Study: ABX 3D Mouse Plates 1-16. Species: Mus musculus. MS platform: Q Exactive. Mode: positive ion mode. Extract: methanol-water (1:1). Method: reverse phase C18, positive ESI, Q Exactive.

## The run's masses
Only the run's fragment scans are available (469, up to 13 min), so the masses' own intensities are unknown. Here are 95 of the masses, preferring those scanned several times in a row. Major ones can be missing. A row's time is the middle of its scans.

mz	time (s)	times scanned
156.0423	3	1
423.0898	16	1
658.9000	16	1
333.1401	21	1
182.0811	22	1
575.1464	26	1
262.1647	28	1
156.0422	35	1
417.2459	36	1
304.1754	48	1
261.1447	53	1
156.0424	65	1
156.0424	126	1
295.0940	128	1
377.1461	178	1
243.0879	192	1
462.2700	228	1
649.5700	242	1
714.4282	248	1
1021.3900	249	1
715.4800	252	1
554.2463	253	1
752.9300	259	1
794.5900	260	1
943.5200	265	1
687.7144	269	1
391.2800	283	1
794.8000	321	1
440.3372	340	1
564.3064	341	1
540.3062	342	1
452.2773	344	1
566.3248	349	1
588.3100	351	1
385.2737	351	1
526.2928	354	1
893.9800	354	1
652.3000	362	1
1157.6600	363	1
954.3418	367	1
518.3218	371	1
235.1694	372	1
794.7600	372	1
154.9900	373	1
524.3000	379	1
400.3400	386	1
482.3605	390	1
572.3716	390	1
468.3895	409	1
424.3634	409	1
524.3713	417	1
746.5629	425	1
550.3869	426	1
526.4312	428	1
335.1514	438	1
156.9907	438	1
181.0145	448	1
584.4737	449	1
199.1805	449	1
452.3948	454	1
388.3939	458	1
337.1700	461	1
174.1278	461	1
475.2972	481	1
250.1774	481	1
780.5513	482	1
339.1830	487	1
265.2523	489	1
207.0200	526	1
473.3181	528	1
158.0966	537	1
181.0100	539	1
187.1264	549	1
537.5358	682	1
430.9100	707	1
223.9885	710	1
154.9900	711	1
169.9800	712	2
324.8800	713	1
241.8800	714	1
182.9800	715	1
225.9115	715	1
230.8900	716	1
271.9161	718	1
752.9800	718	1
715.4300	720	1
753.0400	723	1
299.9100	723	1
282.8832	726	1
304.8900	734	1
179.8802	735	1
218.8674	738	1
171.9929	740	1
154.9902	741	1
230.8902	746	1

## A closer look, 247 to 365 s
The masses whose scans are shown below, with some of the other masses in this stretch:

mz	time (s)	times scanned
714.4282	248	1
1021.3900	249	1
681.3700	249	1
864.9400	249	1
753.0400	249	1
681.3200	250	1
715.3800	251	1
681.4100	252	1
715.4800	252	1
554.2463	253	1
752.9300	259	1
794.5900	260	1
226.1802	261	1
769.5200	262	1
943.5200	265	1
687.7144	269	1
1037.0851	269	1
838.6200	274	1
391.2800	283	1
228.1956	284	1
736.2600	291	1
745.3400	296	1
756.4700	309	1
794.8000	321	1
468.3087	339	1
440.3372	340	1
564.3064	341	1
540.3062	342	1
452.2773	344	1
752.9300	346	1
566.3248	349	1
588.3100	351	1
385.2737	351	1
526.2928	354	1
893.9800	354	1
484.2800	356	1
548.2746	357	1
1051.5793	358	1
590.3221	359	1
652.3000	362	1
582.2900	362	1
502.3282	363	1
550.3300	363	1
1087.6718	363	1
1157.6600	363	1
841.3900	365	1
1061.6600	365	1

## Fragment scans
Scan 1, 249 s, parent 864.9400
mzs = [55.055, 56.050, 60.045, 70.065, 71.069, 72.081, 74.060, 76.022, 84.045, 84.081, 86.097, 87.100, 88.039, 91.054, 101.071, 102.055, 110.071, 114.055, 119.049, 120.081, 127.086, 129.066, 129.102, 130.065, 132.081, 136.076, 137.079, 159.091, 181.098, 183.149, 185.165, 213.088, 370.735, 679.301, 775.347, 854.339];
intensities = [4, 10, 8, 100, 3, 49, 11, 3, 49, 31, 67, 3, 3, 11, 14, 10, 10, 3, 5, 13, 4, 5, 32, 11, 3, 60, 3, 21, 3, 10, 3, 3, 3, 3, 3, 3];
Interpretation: Low-mass fragments fit 136.076 C8H10NO+, 86.097 C5H12N+, 84.045 C4H6NO+, 72.081 C4H10N+, 70.065 C4H8N+. Commonly read as 136.076 (tyrosine immonium), 86.097 (leucine or isoleucine immonium), 84.045 (glutamate or glutamine fragment), though other structures fit.

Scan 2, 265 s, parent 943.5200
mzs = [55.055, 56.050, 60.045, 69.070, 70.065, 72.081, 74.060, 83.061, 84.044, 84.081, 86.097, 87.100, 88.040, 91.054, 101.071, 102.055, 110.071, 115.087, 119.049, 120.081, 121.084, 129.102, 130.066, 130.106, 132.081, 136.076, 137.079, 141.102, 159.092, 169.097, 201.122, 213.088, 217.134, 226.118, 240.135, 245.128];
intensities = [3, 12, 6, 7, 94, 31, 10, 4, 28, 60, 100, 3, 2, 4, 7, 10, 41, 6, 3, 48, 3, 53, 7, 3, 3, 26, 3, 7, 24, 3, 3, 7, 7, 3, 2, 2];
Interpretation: Low-mass fragments fit 129.102 C6H13N2O+, 120.081 C8H10N+, 86.097 C5H12N+, 84.081 C5H10N+, 70.065 C4H8N+. Commonly read as 120.081 (phenylalanine immonium), 86.097 (leucine or isoleucine immonium), 84.081 (lysine or pipecolate immonium), though other structures fit.

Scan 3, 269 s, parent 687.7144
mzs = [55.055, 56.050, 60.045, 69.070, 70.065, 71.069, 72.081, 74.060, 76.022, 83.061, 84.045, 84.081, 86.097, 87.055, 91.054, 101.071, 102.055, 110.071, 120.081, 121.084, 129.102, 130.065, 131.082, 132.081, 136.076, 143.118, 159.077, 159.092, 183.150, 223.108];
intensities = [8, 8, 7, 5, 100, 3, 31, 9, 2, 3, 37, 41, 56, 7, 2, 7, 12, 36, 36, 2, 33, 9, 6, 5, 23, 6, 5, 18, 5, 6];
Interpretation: Low-mass fragments fit 110.071 C5H8N3+, 86.097 C5H12N+, 84.081 C5H10N+, 84.045 C4H6NO+, 70.065 C4H8N+. Commonly read as 110.071 (histidine immonium), 86.097 (leucine or isoleucine immonium), 84.081 (lysine or pipecolate immonium), though other structures fit. Candidate ion formulas, none certain: C46H91N2O+ 0.22.

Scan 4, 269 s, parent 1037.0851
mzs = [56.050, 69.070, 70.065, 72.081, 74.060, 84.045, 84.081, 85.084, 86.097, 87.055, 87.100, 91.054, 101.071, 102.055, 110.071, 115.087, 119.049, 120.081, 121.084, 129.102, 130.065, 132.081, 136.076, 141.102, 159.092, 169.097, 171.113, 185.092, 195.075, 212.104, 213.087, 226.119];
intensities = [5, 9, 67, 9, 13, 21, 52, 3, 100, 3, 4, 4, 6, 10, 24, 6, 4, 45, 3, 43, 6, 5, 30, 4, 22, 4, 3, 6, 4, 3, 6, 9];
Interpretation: Low-mass fragments fit 129.102 C6H13N2O+, 120.081 C8H10N+, 86.097 C5H12N+, 84.081 C5H10N+, 70.065 C4H8N+. Commonly read as 120.081 (phenylalanine immonium), 86.097 (leucine or isoleucine immonium), 84.081 (lysine or pipecolate immonium), though other structures fit.

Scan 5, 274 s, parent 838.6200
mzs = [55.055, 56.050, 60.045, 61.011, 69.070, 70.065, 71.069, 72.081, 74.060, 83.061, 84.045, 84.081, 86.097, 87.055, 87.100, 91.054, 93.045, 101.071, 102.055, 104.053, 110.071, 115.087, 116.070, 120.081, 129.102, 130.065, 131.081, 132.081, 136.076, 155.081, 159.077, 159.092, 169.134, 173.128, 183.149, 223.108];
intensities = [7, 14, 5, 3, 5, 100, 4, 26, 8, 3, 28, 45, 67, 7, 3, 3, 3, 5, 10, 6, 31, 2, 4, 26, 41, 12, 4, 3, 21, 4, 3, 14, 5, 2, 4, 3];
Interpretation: Low-mass fragments fit 129.102 C6H13N2O+, 110.071 C5H8N3+, 86.097 C5H12N+, 84.081 C5H10N+, 70.065 C4H8N+. Commonly read as 110.071 (histidine immonium), 86.097 (leucine or isoleucine immonium), 84.081 (lysine or pipecolate immonium), though other structures fit.

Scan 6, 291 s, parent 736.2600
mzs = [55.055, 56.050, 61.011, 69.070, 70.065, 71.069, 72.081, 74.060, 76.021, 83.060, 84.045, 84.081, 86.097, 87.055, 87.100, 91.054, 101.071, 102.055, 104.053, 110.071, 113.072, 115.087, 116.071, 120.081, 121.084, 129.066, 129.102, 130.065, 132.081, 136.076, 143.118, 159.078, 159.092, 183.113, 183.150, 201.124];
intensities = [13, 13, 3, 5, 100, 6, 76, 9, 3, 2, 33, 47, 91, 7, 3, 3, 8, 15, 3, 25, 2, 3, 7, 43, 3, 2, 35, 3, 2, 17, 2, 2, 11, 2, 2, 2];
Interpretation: Low-mass fragments fit 120.081 C8H10N+, 86.097 C5H12N+, 84.081 C5H10N+, 72.081 C4H10N+, 70.065 C4H8N+. Commonly read as 120.081 (phenylalanine immonium), 86.097 (leucine or isoleucine immonium), 84.081 (lysine or pipecolate immonium), though other structures fit.

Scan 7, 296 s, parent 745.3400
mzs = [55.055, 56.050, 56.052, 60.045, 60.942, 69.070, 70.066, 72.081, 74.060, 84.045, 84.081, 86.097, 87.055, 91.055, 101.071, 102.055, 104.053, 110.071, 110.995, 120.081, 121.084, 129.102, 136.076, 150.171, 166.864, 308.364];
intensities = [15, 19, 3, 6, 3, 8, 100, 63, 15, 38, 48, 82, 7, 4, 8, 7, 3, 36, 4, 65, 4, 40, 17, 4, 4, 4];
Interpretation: Low-mass fragments fit 120.081 C8H10N+, 86.097 C5H12N+, 84.081 C5H10N+, 72.081 C4H10N+, 70.066 C4H8N+. Commonly read as 120.081 (phenylalanine immonium), 86.097 (leucine or isoleucine immonium), 84.081 (lysine or pipecolate immonium), though other structures fit. Candidate ion formulas, none certain: C34H53N2O16+ 0.19.

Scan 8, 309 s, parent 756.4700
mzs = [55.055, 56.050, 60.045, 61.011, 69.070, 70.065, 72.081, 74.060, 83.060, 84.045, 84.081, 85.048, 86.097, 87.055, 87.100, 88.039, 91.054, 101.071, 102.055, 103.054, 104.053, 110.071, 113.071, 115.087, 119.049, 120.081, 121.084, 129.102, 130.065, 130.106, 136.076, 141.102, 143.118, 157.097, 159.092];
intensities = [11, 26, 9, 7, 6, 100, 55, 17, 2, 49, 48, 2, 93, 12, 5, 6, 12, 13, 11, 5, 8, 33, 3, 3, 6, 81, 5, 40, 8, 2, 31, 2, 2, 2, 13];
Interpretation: Low-mass fragments fit 120.081 C8H10N+, 86.097 C5H12N+, 84.045 C4H6NO+, 72.081 C4H10N+, 70.065 C4H8N+. Commonly read as 120.081 (phenylalanine immonium), 86.097 (leucine or isoleucine immonium), 84.045 (glutamate or glutamine fragment), though other structures fit.

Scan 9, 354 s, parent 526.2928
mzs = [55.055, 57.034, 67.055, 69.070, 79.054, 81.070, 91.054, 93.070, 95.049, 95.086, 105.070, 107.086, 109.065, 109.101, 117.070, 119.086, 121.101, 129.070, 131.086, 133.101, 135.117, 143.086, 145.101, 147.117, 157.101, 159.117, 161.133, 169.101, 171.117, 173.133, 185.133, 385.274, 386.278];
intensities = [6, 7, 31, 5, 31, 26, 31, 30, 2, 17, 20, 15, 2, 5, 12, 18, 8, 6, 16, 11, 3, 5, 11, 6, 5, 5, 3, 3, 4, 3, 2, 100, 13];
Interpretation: Fragments: 385.274 C25H37O3+, 91.054 C7H7+, 67.055 C5H7+. Fragments are those of a lysophosphatidylethanolamine. Mass fits LPE 22:6, C27H44NO7P, as [M+H]+.

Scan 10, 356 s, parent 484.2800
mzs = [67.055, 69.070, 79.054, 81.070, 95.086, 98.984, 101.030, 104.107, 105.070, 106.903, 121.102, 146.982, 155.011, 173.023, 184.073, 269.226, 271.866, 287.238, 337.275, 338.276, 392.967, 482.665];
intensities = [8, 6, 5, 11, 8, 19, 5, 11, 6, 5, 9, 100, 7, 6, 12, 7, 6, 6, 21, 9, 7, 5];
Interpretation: Tentatively the lipid LPE O-18:3 (C23H44NO6P, [M+Na]+). This scan alone may not settle the call.

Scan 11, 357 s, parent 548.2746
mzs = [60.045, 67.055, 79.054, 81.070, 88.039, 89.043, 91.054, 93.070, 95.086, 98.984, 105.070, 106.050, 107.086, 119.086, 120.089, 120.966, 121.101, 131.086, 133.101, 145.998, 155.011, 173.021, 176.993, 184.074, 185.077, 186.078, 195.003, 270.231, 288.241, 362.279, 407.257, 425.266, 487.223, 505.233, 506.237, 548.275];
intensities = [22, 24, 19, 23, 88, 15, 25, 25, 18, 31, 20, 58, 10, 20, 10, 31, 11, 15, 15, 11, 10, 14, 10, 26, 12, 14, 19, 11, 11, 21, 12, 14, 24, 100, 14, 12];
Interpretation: Comes out with scan 9, and the two masses fit one molecule, C27H44NO7P, as [M+H]+ there and [M+Na]+ here. That would make the ion C27H44NNaO7P+.

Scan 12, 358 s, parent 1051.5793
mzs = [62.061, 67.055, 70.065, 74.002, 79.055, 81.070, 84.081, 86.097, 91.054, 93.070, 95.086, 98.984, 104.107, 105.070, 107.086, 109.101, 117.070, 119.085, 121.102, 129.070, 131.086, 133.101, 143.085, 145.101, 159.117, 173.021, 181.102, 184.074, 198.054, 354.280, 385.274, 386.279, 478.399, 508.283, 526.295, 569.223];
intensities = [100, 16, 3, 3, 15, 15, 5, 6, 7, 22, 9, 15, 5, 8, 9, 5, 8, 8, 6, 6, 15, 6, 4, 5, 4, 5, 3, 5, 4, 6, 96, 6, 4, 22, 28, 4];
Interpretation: Elutes with scan 9, and the two masses fit one molecule, C27H44NO7P, as [M+H]+ there and [2M+H]+ here. The ion is then C54H89N2O14P2+.

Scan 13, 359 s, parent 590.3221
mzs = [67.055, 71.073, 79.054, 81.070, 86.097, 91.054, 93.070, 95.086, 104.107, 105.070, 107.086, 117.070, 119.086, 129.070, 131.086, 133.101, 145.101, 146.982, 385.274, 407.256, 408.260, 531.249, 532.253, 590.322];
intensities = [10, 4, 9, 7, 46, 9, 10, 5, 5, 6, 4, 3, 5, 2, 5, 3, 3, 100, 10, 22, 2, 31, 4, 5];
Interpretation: Mass differences fit C3H9N to 531.249. Assigned ions: 531.249 C27H41NaO7P+, 146.982 C2H5NaO4P+, 86.097 C5H12N+. Tentatively the lipid LPC 22:6 (C30H50NO7P, [M+Na]+).

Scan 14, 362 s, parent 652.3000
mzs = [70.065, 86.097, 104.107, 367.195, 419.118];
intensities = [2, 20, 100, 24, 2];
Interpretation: Low-mass fragments fit 104.107 C5H14NO+, 86.097 C5H12N+. Commonly read as 104.107 (choline), 86.097 (leucine or isoleucine immonium), though other structures fit.

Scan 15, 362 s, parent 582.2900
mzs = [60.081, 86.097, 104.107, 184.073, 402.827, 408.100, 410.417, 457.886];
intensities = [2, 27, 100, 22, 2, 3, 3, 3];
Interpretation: Low-mass fragments fit 104.107 C5H14NO+, 86.097 C5H12N+. Commonly read as 104.107 (choline), though other structures fit. Candidate ion formulas, none certain: C29H44NO11+ 0.26.

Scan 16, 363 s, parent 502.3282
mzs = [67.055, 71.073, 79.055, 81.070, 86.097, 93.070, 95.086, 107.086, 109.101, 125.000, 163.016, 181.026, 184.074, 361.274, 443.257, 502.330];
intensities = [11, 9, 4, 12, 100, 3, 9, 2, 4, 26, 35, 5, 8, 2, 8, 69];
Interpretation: Fragment formulas: 163.016 C5H8O4P+, 86.097 C5H12N+. Ion C26H49NO6P+, likely [M+H]+ of C26H48NO6P; structure open. Class: Glycerophospholipids.

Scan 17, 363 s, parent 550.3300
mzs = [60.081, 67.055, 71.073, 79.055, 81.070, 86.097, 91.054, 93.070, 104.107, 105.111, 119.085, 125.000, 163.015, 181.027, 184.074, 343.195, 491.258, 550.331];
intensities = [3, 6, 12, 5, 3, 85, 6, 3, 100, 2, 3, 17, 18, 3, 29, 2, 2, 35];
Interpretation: Peaks explained: 184.074 C5H15NO4P+, 163.015 C5H8O4P+, 125.000 C2H6O4P+, 104.107 C5H14NO+, 91.054 C7H7+, 86.097 C5H12N+. Tentative composition C30H49NO6P+. Class: Glycerophospholipids.
Ranked candidates for C30H49NO6P [M]+:
  CCC=CCC=CCC=CCC=CCC=CCC=CCCC(=O)OCC1COP(=O)(OCC[N+](C)(C)C)O1 (in silico): 0.09
  something else: 0.91

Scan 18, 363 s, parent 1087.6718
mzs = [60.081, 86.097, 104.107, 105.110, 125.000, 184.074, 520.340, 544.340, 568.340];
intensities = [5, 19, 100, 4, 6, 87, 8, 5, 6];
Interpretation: Assigned ions: 184.074 C5H15NO4P+, 104.107 C5H14NO+. Tentative composition C56H101N2O14P2+.

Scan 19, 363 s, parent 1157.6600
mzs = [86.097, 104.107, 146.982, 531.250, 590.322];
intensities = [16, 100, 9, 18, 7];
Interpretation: Likely the lipid LPC 22:6 (C30H50NO7P, [2M+Na]+). This ion alone may not settle the call.

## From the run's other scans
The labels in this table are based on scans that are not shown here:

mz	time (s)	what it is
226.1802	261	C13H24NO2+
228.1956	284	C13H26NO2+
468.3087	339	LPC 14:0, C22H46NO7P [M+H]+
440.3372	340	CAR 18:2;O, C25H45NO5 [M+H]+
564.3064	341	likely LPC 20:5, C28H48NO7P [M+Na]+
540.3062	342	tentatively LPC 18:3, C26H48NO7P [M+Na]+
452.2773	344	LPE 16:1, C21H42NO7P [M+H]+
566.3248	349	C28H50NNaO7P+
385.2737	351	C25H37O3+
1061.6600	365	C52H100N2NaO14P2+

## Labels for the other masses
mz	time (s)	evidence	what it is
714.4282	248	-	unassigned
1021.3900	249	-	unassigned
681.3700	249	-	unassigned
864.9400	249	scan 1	unassigned
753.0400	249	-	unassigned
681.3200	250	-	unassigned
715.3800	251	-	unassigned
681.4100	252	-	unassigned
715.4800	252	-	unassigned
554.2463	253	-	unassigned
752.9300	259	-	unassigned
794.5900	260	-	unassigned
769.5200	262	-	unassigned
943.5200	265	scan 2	unassigned
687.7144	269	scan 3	unassigned
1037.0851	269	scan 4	unassigned
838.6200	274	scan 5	unassigned
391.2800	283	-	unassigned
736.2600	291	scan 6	unassigned
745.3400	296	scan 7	unassigned
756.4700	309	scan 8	unassigned
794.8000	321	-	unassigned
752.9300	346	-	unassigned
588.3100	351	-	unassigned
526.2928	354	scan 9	LPE 22:6, C27H44NO7P [M+H]+
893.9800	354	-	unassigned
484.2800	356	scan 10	tentatively LPE O-18:3, C23H44NO6P [M+Na]+
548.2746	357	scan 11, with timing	probably [M+Na]+ of the molecule that gives 526.2928 (LPE 22:6)
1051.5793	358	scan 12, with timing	probably [2M+H]+ of the molecule that gives 526.2928 (LPE 22:6)
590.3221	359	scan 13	tentatively LPC 22:6, C30H50NO7P [M+Na]+
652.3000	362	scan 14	unassigned
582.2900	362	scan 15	unassigned
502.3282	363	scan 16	probably C26H48NO6P [M+H]+
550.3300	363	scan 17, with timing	probably [M+H-H2O]+ of the molecule that gives 1157.6600 (likely LPC 22:6)
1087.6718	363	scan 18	tentatively C56H101N2O14P2+
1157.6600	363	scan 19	likely LPC 22:6, C30H50NO7P [2M+Na]+
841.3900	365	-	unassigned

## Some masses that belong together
- At 354 s, 3 masses probably come from one molecule, LPE 22:6 (C27H44NO7P): 526.2928 [M+H]+, 548.2746 [M+Na]+ and 1051.5793 [2M+H]+.
- At 363 s, 2 masses probably come from one molecule, likely LPC 22:6 (C30H50NO7P): 1157.6600 [2M+Na]+ and 550.3300 [M+H-H2O]+.